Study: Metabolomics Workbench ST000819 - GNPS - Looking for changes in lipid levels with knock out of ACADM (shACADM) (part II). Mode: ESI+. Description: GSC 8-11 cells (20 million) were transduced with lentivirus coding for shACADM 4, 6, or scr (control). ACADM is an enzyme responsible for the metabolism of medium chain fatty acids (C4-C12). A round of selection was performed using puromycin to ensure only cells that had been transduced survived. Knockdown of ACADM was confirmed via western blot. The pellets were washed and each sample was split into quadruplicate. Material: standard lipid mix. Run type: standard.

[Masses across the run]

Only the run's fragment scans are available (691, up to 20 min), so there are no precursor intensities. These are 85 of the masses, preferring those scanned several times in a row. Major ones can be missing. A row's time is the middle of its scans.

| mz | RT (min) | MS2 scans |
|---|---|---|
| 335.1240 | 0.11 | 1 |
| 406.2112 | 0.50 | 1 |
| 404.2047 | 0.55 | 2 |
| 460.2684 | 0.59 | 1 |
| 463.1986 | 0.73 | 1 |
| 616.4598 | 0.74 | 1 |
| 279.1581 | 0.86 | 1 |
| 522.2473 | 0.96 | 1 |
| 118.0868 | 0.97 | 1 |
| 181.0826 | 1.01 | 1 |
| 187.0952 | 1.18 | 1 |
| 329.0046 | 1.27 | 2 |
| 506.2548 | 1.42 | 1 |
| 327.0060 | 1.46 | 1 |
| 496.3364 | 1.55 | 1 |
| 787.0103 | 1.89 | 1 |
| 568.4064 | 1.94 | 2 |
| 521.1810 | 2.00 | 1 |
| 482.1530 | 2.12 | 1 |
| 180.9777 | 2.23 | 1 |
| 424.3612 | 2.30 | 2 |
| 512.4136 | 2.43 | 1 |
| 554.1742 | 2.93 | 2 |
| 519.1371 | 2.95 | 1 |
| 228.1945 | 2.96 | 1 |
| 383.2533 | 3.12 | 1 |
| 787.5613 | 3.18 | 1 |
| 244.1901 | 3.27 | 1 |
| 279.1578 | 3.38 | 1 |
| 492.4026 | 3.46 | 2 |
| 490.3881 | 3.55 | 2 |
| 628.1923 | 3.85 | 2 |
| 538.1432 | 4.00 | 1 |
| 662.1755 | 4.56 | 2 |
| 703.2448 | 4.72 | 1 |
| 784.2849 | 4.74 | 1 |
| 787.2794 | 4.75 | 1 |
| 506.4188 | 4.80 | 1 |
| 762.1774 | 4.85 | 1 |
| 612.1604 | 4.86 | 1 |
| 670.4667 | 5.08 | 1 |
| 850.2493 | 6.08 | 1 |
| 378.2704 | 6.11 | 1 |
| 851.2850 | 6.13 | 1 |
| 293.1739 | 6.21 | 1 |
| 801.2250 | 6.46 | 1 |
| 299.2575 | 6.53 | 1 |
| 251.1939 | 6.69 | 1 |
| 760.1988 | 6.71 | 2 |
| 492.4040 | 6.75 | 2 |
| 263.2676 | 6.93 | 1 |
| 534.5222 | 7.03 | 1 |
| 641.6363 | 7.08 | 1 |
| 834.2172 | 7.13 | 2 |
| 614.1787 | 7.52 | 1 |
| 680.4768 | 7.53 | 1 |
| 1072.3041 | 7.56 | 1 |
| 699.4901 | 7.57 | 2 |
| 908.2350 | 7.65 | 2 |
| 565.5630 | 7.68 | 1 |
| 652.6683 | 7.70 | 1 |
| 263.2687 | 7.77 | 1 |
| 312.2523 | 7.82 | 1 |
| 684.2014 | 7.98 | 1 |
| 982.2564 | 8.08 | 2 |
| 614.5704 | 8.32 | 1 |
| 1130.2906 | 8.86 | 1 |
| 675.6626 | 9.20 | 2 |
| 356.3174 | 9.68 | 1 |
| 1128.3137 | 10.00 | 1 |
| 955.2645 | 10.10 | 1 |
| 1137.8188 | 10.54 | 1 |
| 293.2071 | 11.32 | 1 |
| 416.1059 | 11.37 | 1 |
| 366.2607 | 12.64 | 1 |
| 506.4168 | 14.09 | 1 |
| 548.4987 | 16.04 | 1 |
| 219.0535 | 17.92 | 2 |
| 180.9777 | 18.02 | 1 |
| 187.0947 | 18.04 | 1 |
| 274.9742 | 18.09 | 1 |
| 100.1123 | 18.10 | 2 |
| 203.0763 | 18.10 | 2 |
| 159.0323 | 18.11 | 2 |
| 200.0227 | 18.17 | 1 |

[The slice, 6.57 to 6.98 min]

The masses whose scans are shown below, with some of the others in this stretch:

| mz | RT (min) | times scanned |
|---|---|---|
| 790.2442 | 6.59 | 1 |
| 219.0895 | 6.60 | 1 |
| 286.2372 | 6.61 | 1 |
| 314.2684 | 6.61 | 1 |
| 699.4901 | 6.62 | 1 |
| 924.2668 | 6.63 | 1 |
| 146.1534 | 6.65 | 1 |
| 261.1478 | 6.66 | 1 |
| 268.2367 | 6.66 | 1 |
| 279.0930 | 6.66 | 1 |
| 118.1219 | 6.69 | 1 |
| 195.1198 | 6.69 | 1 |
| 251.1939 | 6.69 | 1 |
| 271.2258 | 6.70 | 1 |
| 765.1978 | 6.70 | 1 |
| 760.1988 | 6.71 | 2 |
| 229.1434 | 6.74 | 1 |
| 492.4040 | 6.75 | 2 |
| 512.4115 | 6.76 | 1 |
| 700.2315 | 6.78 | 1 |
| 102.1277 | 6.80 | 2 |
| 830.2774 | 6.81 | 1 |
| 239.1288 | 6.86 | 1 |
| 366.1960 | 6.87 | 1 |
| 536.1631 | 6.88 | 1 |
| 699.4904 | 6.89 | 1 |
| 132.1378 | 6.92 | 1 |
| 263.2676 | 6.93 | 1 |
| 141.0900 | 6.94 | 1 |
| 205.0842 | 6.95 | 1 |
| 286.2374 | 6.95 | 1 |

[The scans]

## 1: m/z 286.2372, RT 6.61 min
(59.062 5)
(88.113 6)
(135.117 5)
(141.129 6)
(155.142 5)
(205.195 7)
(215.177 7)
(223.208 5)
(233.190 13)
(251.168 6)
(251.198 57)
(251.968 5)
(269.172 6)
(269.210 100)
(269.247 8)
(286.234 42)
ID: Best ion formula, uncertain: C16H32NO3+. This ion alone may not settle the call.
Annotated peaks:
  135.117 C10H15+
  155.142 C10H19O+ (C6H13NO2 lost)
  205.195 C15H25+
  233.190 C16H25O+ (2 H2O + NH3 lost)
  269.210 C16H29O3+ (NH3 lost)
  286.234 precursor

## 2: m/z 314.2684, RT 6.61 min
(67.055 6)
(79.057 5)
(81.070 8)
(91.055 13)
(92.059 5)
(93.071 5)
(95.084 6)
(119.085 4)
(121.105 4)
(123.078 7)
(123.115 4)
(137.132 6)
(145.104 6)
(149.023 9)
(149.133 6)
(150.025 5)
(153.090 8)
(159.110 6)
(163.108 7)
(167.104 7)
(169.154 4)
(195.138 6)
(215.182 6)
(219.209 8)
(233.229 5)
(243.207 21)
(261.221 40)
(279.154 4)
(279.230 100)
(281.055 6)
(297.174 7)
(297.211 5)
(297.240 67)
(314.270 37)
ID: Likely formula C18H32O3 ([M+NH4]+, ion C18H36NO3+).
Annotated peaks:
  67.055 C5H7+
  81.070 C6H9+
  95.084 C7H11+
  119.085 C9H11+
  137.132 C10H17+ (C8H19NO3 lost)
  149.133 C11H17+
  153.090 C9H13O2+
  219.209 C16H27+
  261.221 C18H29O+ (2 H2O + NH3 lost)
  279.230 C18H31O2+ (H2O + NH3 lost)
  297.240 C18H33O3+ (NH3 lost)
  314.270 precursor

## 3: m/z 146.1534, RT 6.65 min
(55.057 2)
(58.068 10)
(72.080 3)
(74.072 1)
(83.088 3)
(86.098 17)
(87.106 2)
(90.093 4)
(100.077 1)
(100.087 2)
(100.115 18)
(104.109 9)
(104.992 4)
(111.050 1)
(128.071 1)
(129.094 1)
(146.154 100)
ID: Best ion formula, uncertain: C8H20NO+. The call may need more than this one scan.

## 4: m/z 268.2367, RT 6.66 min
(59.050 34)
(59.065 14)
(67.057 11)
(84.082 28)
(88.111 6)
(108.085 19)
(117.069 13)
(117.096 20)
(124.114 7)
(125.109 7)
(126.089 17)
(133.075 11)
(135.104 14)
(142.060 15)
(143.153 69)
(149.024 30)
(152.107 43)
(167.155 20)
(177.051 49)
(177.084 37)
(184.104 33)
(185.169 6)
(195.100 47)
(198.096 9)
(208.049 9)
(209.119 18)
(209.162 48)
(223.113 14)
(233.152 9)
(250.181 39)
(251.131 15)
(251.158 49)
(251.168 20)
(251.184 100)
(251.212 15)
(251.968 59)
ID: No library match. Formula: undetermined. Low-mass fragments fit 152.107 C9H14NO+, 143.153 C8H19N2+, 88.111 C5H14N+.

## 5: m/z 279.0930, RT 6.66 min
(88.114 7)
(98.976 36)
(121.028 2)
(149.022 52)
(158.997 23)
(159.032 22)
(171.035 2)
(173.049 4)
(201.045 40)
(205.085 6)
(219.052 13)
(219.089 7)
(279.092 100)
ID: Ion formula C18H16OP+; adduct and structure open. Much of the strong signal is not assigned to this ion.

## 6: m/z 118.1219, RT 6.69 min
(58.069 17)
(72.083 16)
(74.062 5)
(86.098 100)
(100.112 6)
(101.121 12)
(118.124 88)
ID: Best ion formula, uncertain: C6H16NO+. The call may need more than this one scan. Much of the strong signal is not assigned to this ion.

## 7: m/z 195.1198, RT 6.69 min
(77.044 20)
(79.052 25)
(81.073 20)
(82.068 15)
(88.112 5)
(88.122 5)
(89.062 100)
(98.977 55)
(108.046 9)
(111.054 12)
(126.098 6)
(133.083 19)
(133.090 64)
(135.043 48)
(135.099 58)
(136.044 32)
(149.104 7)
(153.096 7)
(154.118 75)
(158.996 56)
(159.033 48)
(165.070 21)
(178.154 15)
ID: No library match. Formula: undetermined. Neutral losses: C2H4O2 to 135.099. Low-mass fragments fit 88.112 C5H14N+.

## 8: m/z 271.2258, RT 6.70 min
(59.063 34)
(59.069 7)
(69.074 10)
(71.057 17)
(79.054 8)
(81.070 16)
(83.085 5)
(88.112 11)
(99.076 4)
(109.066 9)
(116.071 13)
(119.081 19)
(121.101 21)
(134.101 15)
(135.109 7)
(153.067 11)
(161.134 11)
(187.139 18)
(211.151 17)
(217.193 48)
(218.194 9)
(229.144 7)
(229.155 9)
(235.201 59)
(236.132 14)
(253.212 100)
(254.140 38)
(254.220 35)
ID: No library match. Formula: undetermined. Low-mass fragments fit 83.085 C6H11+, 81.070 C6H9+.

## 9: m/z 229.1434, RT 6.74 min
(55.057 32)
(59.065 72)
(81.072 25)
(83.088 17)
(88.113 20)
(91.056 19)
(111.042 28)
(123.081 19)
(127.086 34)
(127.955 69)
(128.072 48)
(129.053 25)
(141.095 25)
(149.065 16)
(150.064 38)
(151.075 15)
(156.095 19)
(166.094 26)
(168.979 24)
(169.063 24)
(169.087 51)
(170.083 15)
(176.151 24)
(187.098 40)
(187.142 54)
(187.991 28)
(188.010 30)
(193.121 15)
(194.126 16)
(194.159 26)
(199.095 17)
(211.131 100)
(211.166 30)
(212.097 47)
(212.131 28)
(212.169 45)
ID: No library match. Formula: undetermined. Neutral losses: 2 H2O to 193.121.

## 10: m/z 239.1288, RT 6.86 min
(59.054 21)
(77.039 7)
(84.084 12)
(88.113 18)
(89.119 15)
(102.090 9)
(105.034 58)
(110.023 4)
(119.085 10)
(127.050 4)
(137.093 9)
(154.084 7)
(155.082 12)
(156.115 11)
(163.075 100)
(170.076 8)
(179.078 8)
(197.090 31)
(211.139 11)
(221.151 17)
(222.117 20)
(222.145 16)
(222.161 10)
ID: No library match. Formula: undetermined. Low-mass fragments fit 119.085 C9H11+, 77.039 C6H5+.

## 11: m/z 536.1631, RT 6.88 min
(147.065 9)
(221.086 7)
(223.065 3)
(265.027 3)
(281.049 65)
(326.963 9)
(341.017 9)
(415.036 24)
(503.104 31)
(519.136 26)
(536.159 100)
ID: Likely siloxane background ion.

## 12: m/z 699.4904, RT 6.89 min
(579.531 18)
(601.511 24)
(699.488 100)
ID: Likely formula C37H73O8P ([M+Na]+, ion C37H73NaO8P+).
Annotated peaks:
  579.531 C35H72NaO4+ (C2HO4P lost)
  601.511 C37H70NaO4+ (H3PO4 lost)
  699.488 precursor

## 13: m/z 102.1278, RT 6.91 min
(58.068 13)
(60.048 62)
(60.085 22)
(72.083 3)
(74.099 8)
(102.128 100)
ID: Best ion formula, uncertain: C6H16N+.

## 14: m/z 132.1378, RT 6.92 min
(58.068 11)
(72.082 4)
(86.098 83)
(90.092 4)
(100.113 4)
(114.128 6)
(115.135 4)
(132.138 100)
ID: Best ion formula, uncertain: C7H18NO+. The call may need more than this one scan.

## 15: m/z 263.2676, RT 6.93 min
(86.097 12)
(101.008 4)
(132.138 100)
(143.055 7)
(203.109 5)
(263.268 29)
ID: Possibly a dimer of the ion at 132.138. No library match. Formula: undetermined. Low-mass fragments fit 132.138 C7H18NO+.

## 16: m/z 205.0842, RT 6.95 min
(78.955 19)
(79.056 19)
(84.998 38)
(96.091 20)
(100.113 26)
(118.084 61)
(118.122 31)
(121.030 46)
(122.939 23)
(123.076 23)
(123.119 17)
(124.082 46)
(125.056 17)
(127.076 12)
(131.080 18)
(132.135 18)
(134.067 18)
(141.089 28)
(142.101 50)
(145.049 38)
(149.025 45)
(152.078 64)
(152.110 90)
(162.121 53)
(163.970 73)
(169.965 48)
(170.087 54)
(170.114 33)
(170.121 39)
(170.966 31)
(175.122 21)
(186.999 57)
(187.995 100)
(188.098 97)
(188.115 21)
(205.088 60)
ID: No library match. Formula: undetermined. Low-mass fragments fit 127.076 C7H11O2+.

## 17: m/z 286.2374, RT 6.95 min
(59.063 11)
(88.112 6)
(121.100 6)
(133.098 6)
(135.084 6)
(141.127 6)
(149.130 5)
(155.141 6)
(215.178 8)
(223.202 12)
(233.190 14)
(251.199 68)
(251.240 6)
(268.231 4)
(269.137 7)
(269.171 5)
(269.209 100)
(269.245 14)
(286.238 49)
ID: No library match. Formula candidates: C16H32NO3+ 0.94. Top candidate: [M+H]+ of C16H31NO3. Under C16H32NO3+: fragment formulas: 269.209 C16H29O3+, 251.199 C16H27O2+, 233.190 C16H25O+, 215.178 C16H23+, 141.127 C9H17O+, 121.100 C9H13+, 88.112 C5H14N+.

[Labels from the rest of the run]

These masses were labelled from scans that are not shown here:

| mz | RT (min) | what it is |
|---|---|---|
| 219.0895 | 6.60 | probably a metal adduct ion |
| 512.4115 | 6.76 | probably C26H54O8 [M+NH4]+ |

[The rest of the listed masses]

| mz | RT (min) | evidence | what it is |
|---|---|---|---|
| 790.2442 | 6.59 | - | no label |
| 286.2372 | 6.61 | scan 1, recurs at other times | tentatively C16H32NO3+ (perhaps background, or a peak's tail) |
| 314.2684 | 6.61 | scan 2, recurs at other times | probably C18H32O3 [M+NH4]+ (perhaps background, or a peak's tail) |
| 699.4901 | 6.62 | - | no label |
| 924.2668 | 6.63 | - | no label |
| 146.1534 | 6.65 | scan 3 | tentatively C8H20NO+ |
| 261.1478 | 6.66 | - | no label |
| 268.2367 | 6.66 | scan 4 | no label |
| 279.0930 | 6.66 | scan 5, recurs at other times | probably C18H16OP+ (the spectrum may be mixed) (perhaps background, or a peak's tail) |
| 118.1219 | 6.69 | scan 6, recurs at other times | tentatively C6H16NO+ (the spectrum may be mixed) (perhaps background, or a peak's tail) |
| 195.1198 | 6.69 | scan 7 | no label |
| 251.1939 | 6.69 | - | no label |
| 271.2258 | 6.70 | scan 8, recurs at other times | no label (perhaps background, or a peak's tail) |
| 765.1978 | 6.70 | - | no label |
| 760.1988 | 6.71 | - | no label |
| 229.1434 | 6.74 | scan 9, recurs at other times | no label (perhaps background, or a peak's tail) |
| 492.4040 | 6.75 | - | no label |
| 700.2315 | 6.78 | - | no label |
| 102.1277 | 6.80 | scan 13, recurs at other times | tentatively C6H16N+ (perhaps background, or a peak's tail) |
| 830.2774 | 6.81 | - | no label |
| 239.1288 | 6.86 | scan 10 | no label |
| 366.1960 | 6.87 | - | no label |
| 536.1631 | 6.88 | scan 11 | probably a siloxane background ion |
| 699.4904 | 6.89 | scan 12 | probably C37H73O8P [M+Na]+ |
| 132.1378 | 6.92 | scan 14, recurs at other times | tentatively C7H18NO+ (perhaps background, or a peak's tail) |
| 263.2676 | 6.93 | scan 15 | no label |
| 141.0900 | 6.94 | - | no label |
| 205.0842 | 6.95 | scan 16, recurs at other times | no label (perhaps background, or a peak's tail) |
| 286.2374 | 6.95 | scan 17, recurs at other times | no label (perhaps background, or a peak's tail) |